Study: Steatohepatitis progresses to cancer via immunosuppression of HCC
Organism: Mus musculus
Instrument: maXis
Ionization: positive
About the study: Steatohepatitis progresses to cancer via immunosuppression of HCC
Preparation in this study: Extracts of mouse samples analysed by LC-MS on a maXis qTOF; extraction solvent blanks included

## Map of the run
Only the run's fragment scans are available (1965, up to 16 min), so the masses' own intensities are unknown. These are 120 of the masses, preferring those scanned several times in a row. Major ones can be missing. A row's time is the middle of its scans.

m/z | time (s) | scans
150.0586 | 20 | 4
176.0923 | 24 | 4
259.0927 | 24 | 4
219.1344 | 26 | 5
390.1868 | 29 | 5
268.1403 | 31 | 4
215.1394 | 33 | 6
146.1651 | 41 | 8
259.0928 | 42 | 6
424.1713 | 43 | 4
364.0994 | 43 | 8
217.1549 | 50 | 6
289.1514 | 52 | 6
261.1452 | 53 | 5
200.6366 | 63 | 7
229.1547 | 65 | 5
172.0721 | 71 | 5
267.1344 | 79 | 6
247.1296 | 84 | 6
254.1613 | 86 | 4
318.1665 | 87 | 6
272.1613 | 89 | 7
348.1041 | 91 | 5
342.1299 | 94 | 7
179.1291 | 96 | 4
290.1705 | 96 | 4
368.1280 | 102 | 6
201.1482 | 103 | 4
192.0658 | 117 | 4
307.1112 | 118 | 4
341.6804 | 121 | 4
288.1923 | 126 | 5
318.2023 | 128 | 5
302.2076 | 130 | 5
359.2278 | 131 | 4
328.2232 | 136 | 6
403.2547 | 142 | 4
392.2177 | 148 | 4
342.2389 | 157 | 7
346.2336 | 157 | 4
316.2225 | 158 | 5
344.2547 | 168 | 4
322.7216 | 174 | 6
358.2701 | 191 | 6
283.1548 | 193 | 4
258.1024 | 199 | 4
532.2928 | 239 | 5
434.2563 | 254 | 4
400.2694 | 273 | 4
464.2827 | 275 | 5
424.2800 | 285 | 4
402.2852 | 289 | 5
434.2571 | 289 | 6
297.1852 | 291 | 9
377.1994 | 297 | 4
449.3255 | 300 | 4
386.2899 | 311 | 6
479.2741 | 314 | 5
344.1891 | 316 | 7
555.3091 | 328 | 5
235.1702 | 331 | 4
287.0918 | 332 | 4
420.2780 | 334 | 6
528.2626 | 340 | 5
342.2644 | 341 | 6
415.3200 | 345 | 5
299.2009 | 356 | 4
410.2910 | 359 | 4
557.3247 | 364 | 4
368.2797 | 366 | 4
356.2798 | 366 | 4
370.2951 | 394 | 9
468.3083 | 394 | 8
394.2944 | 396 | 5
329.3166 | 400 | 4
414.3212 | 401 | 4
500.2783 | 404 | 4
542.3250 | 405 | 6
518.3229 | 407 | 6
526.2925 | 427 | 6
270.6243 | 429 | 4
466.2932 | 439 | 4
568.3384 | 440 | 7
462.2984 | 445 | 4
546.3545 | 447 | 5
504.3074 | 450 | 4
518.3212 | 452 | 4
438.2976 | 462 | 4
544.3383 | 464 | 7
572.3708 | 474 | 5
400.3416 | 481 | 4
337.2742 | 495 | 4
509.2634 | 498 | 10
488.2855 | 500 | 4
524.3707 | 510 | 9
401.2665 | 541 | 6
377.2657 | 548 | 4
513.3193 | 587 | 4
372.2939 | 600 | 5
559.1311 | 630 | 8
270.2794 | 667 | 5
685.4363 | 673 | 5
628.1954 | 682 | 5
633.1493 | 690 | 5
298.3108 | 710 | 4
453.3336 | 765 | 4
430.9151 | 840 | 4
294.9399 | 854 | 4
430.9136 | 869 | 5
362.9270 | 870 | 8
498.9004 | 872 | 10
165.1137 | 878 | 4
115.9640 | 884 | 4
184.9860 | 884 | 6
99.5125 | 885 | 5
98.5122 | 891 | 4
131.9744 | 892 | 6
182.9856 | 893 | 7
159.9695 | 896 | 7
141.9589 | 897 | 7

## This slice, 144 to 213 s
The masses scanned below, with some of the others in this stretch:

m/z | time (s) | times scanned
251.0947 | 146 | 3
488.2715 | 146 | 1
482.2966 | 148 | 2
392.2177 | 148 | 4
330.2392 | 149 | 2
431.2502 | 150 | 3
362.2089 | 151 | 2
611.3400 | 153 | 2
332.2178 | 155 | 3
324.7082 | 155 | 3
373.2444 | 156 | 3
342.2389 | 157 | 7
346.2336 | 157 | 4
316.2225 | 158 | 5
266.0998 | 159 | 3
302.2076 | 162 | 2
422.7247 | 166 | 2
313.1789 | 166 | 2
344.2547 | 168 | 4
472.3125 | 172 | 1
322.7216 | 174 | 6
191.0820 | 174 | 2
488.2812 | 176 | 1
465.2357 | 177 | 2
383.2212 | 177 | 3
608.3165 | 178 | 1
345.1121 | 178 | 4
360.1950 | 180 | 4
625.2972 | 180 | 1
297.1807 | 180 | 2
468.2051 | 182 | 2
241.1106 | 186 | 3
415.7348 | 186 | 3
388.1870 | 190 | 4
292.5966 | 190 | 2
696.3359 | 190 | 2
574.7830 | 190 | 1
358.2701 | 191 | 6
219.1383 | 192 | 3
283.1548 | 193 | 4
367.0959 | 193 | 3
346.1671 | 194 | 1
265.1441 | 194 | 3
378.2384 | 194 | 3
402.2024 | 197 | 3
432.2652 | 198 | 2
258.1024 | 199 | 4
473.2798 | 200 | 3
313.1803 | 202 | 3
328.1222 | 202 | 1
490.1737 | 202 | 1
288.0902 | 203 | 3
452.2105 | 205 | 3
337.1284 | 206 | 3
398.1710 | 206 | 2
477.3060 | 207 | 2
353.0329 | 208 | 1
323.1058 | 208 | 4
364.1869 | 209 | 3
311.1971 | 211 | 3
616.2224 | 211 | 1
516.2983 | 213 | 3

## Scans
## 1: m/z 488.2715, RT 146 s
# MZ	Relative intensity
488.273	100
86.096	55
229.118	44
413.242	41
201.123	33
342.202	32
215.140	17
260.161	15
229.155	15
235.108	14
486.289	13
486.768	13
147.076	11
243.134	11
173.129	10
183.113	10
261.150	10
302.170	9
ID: Tentative composition C21H38N5O8+. This spectrum alone may not be enough to confirm it.
Assigned peaks:
- 488.273 precursor
- 413.242 C19H33N4O6+ (C2H5NO2 lost)
- 342.202 C16H28N3O5+
- 302.170 C13H24N3O5+
- 261.150 C16H21O3+
- 243.134 C11H19N2O4+
- 235.108 C12H15N2O3+
- 229.155 C11H21N2O3+
- 229.118 C10H17N2O4+
- 215.140 C10H19N2O3+
- 201.123 C9H17N2O3+
- 183.113 C9H15N2O2+
- 173.129 C8H17N2O2+
- 147.076 C5H11N2O3+
- 86.096 C5H12N+

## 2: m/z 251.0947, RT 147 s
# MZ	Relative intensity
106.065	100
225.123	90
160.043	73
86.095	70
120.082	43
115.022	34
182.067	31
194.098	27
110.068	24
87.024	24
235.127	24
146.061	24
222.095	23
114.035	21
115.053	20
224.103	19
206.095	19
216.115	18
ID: Small ions: 86.095 C5H12N+. Possible markers: 86.095 (leucine or isoleucine immonium). Formula: undetermined. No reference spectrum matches.

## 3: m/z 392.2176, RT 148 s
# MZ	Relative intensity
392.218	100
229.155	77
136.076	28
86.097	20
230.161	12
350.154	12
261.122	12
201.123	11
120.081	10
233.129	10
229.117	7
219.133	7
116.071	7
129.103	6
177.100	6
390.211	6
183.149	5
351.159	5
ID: [M+H]+ of C20H29N3O5; a weak lead is Tyr-Pro-Ile, CCC(C)C(NC(=O)C1CCCN1C(=O)C(N)Cc1ccc(O)cc1)C(=O)O or something close to it.
Chance of each structure for C20H29N3O5 [M+H]+:
- Tyr-Pro-Ile, CCC(C)C(NC(=O)C1CCCN1C(=O)C(N)Cc1ccc(O)cc1)C(=O)O 7%
- Tyr-Pro-Leu, CC(C)CC(NC(=O)C1CCCN1C(=O)C(N)Cc1ccc(O)cc1)C(=O)O 4%
- something else 89%
Assigned peaks:
- 261.122 C14H17N2O3+
- 233.129 C13H17N2O2+
- 229.155 C11H21N2O3+
- 229.117 C10H17N2O4+
- 219.133 C9H19N2O4+
- 201.123 C9H17N2O3+
- 183.149 C10H19N2O+
- 136.076 C8H10NO+
- 129.103 C6H13N2O+
- 120.081 C8H10N+
- 116.071 C5H10NO2+
- 86.097 C5H12N+

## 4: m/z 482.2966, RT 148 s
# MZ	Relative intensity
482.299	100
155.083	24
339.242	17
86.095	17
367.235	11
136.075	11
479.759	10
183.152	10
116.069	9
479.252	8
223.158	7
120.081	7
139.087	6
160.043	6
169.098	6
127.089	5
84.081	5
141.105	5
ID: C23H40N5O6+; most likely C23H39N5O6 as [M+H]+. No structure assigned. This scan alone may not settle the call.
Assigned peaks:
- 482.299 precursor
- 367.235 C18H31N4O4+
- 169.098 C8H13N2O2+
- 155.083 C7H11N2O2+
- 139.087 C7H11N2O+
- 136.075 C8H10NO+
- 120.081 C8H10N+
- 86.095 C5H12N+
- 84.081 C5H10N+

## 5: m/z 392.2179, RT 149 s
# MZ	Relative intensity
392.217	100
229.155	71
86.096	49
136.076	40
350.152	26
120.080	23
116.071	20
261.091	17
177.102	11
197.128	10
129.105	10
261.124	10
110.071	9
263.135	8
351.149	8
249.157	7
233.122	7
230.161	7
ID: [M+H]+ of C20H29N3O5; a weak lead is Tyr-Pro-Ile, CCC(C)C(NC(=O)C1CCCN1C(=O)C(N)Cc1ccc(O)cc1)C(=O)O or something close to it.
Chance of each structure for C20H29N3O5 [M+H]+:
- Tyr-Pro-Ile, CCC(C)C(NC(=O)C1CCCN1C(=O)C(N)Cc1ccc(O)cc1)C(=O)O 7%
- Tyr-Pro-Leu, CC(C)CC(NC(=O)C1CCCN1C(=O)C(N)Cc1ccc(O)cc1)C(=O)O 4%
- something else 89%
Assigned peaks:
- 392.217 precursor
- 229.155 C11H21N2O3+
- 197.128 C10H17N2O2+
- 177.102 C10H13N2O+
- 136.076 C8H10NO+
- 120.080 C8H10N+
- 116.071 C5H10NO2+
- 110.071 C5H8N3+
- 86.096 C5H12N+

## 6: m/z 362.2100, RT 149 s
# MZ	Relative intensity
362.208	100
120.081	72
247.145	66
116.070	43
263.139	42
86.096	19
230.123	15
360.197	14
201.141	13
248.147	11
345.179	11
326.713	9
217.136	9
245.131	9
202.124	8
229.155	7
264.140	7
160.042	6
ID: [M+H]+ of C19H27N3O4; a weak lead is Val-Phe-Pro, CC(C)C(N)C(=O)NC(Cc1ccccc1)C(=O)N1CCCC1C(=O)O or something close to it. Class: Carboxylic acids and derivatives.
Assigned peaks:
- 362.208 precursor
- 345.179 C19H25N2O4+ (NH3 lost)
- 263.139 C14H19N2O3+ (C5H9NO lost)
- 247.145 C14H19N2O2+
- 229.155 C11H21N2O3+
- 202.124 C13H16NO+
- 120.081 C8H10N+
- 116.070 C5H10NO2+
- 86.096 C5H12N+

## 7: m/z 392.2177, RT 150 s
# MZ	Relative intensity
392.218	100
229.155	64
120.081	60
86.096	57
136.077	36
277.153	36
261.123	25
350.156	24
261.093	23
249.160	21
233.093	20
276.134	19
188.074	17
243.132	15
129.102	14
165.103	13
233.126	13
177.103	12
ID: [M+H]+ of C20H29N3O5; a weak lead is Tyr-Ile-Pro, CCC(C)C(NC(=O)C(N)Cc1ccc(O)cc1)C(=O)N1CCCC1C(=O)O or something close to it.
Chance of each structure for C20H29N3O5 [M+H]+:
- Tyr-Ile-Pro, CCC(C)C(NC(=O)C(N)Cc1ccc(O)cc1)C(=O)N1CCCC1C(=O)O 7%
- Tyr-Leu-Pro, CC(C)CC(NC(=O)C(N)Cc1ccc(O)cc1)C(=O)N1CCCC1C(=O)O 7%
- Tyr-Pro-Ile, CCC(C)C(NC(=O)C1CCCN1C(=O)C(N)Cc1ccc(O)cc1)C(=O)O 3%
- something else 83%
Assigned peaks:
- 392.218 precursor
- 277.153 C15H21N2O3+
- 276.134 C14H18N3O3+
- 261.123 C14H17N2O3+
- 249.160 C14H21N2O2+
- 243.132 C11H19N2O4+
- 233.093 C12H13N2O3+
- 229.155 C11H21N2O3+
- 177.103 C10H13N2O+
- 165.103 C9H13N2O+
- 136.077 C8H10NO+
- 129.102 C6H13N2O+
- 120.081 C8H10N+
- 86.096 C5H12N+

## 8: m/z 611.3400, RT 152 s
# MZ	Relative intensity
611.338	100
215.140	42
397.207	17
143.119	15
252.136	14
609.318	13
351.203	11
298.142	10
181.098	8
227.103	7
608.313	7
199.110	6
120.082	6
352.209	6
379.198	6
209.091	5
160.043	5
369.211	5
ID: Formula: undetermined. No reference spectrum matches.

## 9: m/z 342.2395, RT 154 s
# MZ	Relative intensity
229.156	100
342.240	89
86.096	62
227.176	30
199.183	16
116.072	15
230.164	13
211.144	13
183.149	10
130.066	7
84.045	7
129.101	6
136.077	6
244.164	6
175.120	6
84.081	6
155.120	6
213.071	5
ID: [M+H]+ of C17H31N3O4; probably diprotin A, CCC(C)C(N)C(=O)N1CCCC1C(=O)NC(C(=O)O)C(C)CC or a near isomer.
Chance of each structure for C17H31N3O4 [M+H]+:
- diprotin A, CCC(C)C(N)C(=O)N1CCCC1C(=O)NC(C(=O)O)C(C)CC 31%
- Leu-Pro-Ile, CCC(C)C(NC(=O)C1CCCN1C(=O)C(N)CC(C)C)C(=O)O 6%
- Ile-Pro-Leu, CCC(C)C(N)C(=O)N1CCCC1C(=O)NC(CC(C)C)C(=O)O 4%
- Leu-Pro-Leu, CC(C)CC(N)C(=O)N1CCCC1C(=O)NC(CC(C)C)C(=O)O 3%
- something else 56%
Assigned peaks:
- 342.240 precursor
- 244.164 C11H22N3O3+ (C6H10O lost)
- 230.164 C14H20N3+
- 229.156 C11H21N2O3+
- 227.176 C12H23N2O2+
- 211.144 C11H19N2O2+
- 183.149 C10H19N2O+
- 136.077 C8H10NO+
- 130.066 C9H8N+
- 129.101 C6H13N2O+
- 116.072 C5H10NO2+
- 86.096 C5H12N+
- 84.081 C5H10N+
- 84.045 C4H6NO+

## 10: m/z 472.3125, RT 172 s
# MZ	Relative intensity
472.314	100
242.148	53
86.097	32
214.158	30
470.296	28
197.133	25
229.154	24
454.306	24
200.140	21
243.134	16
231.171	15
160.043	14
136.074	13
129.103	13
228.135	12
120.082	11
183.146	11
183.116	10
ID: Tentative composition C22H42N5O6+. This spectrum alone may not be enough to confirm it.
Assigned peaks:
- 472.314 precursor
- 454.306 C22H40N5O5+ (H2O lost)
- 243.134 C11H19N2O4+
- 231.171 C11H23N2O3+
- 229.154 C11H21N2O3+
- 214.158 C15H20N+
- 200.140 C9H18N3O2+
- 197.133 C15H17+
- 183.116 C14H15+
- 129.103 C6H13N2O+
- 120.082 C8H10N+
- 86.097 C5H12N+

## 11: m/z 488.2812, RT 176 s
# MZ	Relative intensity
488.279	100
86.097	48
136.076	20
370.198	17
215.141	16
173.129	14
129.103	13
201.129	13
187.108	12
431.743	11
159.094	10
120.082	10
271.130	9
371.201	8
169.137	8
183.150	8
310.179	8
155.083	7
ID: Small ions: 86.097 C5H12N+. Possible markers: 86.097 (leucine or isoleucine immonium). Formula: undetermined. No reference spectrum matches.

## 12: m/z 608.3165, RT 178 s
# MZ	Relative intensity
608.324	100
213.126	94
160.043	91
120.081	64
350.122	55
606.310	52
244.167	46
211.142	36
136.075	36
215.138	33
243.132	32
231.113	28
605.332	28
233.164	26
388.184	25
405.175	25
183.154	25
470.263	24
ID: Small ions: 120.081 C8H10N+. Possible markers: 120.081 (phenylalanine immonium). Formula: undetermined. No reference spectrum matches.

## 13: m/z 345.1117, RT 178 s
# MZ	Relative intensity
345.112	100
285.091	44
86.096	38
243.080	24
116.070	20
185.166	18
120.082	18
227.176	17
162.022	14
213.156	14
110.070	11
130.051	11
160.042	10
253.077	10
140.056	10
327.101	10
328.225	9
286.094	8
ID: Tentative composition C14H21N2O6S+.
Assigned peaks:
- 345.112 precursor
- 327.101 C14H19N2O5S+ (H2O lost)
- 285.091 C12H17N2O4S+ (C2H4O2 lost)
- 243.080 C10H15N2O3S+
- 162.022 C5H8NO3S+
- 160.042 C6H10NO2S+
- 140.056 C3H10NO5+
- 130.051 C5H8NO3+
- 120.082 C8H10N+
- 116.070 C5H10NO2+
- 86.096 C5H12N+

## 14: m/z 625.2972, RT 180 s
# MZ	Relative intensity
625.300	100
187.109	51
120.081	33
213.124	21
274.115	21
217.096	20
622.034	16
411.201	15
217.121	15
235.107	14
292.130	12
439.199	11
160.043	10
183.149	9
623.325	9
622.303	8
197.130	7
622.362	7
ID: Tentative composition C31H41N6O8+. This scan alone may not settle the call.
Assigned peaks:
- 625.300 precursor
- 274.115 C9H16N5O5+
- 235.107 C12H15N2O3+
- 217.096 C12H13N2O2+
- 213.124 C10H17N2O3+
- 197.130 C10H17N2O2+
- 187.109 C8H15N2O3+
- 183.149 C10H19N2O+
- 120.081 C8H10N+

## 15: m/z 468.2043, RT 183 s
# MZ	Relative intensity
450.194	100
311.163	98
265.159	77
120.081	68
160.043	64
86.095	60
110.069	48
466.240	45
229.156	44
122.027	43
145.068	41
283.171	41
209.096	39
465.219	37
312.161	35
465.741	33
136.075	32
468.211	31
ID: Mass differences fit H2O to 450.194. Small ions: 86.095 C5H12N+. Possible markers: 86.095 (leucine or isoleucine immonium). Formula: undetermined. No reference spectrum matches.

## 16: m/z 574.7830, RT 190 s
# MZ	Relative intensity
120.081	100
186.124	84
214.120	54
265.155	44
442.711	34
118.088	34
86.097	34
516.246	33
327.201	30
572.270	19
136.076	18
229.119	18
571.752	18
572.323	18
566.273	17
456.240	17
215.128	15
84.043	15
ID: Small ions: 86.097 C5H12N+. Possible markers: 86.097 (leucine or isoleucine immonium). Formula: undetermined. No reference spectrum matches.

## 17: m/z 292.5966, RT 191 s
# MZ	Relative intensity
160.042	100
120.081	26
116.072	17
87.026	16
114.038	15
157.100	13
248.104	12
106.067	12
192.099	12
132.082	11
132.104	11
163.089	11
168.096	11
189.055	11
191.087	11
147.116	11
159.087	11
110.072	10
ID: Formula: undetermined. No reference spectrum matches.

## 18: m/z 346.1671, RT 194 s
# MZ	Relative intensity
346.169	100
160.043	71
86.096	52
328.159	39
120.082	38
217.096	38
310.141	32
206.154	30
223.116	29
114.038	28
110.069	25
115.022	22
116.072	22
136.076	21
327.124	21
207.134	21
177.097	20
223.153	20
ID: Small ions: 86.096 C5H12N+. Possible markers: 86.096 (leucine or isoleucine immonium). Formula: undetermined. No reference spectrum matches.

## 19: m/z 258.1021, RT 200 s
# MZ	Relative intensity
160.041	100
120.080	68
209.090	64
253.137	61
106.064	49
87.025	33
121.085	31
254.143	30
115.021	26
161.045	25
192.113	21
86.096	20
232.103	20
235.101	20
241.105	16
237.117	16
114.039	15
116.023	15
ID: Small ions: 86.096 C5H12N+. Possible markers: 86.096 (leucine or isoleucine immonium). Formula: undetermined. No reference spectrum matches.

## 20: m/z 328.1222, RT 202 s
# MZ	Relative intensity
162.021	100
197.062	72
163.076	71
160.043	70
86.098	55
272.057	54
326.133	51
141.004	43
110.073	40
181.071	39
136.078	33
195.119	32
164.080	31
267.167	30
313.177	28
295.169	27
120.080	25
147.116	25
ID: Mass differences fit C4H8 to 272.057. Small ions: 86.098 C5H12N+. Possible markers: 86.098 (leucine or isoleucine immonium). Formula: undetermined. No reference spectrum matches.

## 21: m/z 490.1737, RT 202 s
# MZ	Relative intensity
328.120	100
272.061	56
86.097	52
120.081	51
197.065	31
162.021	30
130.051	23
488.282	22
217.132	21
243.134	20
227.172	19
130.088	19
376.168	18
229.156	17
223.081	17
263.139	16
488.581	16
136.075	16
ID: Mass differences fit C6H10O5 to 328.120. Small ions: 86.097 C5H12N+. Possible markers: 86.097 (leucine or isoleucine immonium). Formula: undetermined. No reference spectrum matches.

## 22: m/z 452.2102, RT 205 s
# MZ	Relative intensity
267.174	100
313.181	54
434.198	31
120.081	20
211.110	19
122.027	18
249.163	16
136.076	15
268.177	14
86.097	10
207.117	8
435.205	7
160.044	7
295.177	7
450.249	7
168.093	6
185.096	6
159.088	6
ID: Tentative composition C23H34NO6S+. This scan alone may not settle the call.
Assigned peaks:
- 434.198 C23H32NO5S+ (H2O lost)
- 267.174 C19H23O+
- 249.163 C19H21+
- 211.110 C15H15O+
- 207.117 C16H15+
- 185.096 C13H13O+
- 160.044 C6H10NO2S+
- 136.076 C8H10NO+
- 122.027 C3H8NO2S+
- 120.081 C8H10N+
- 86.097 C5H12N+

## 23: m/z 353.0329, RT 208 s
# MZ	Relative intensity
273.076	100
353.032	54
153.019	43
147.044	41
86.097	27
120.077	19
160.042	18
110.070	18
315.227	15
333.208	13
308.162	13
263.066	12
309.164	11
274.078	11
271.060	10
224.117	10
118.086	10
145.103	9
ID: Mass differences fit SO3 to 273.076. Small ions: 118.086 C5H12NO2+, 86.097 C5H12N+. Possible markers: 86.097 (leucine or isoleucine immonium). Formula: undetermined. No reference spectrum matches.

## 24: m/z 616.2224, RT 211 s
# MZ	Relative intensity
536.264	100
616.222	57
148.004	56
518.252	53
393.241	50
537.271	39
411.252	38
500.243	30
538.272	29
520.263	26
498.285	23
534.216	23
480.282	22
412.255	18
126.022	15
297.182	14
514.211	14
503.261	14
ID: Tentative composition C26H43NNaO10S2+. Another ion of the same compound would help confirm this.
Assigned peaks:
- 616.222 precursor
- 537.271 C26H42NaO10+ (HNS2 lost)
- 536.264 C26H43NNaO7S+ (SO3 lost)
- 518.252 C26H41NNaO6S+ (H2O4S lost)
- 126.022 C2H8NO3S+

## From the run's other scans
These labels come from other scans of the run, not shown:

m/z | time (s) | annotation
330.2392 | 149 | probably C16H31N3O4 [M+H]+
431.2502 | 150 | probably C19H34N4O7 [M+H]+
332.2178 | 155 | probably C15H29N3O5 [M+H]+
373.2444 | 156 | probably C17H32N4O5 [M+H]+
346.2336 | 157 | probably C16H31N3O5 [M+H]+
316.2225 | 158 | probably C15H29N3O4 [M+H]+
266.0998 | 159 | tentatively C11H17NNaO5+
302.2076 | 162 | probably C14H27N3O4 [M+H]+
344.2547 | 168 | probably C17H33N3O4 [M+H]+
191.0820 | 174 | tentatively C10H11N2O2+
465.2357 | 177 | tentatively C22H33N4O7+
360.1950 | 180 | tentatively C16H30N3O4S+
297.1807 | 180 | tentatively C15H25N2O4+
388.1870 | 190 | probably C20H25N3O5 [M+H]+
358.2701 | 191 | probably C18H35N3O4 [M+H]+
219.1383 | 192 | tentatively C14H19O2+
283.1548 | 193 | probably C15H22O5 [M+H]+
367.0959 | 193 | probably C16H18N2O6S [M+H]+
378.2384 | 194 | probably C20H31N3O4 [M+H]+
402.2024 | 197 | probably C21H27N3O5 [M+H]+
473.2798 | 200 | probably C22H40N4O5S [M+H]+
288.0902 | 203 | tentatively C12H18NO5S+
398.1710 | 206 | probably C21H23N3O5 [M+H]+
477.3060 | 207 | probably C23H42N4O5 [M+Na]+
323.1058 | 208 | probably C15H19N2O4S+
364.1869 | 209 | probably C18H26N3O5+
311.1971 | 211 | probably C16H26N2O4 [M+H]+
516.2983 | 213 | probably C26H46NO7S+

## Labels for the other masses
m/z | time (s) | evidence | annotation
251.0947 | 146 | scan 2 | unassigned
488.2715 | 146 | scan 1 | tentatively C21H38N5O8+
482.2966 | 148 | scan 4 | probably C23H39N5O6 [M+H]+
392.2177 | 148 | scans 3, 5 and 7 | tentatively Tyr-Pro-Ile or an isomer, C20H29N3O5 [M+H]+
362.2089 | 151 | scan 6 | tentatively Val-Phe-Pro or an isomer, C19H27N3O4 [M+H]+
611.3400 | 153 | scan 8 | unassigned
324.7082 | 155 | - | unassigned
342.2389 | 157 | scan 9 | likely diprotin A or an isomer, C17H31N3O4 [M+H]+
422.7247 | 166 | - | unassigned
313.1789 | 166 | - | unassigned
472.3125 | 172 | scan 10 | tentatively C22H42N5O6+
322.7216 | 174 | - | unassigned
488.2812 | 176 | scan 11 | unassigned
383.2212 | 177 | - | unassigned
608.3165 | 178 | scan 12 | unassigned
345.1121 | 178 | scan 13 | tentatively C14H21N2O6S+
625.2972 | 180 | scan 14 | tentatively C31H41N6O8+
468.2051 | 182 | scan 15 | unassigned
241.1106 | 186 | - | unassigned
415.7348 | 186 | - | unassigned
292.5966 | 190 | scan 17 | unassigned
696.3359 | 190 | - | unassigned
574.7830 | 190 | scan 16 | unassigned
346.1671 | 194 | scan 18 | unassigned
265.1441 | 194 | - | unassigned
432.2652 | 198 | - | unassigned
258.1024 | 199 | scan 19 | unassigned
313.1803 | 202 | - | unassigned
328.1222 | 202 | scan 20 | unassigned
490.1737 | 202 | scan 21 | unassigned
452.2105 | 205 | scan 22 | tentatively C23H34NO6S+
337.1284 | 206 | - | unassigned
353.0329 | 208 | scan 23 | unassigned
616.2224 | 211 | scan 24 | tentatively C26H43NNaO10S2+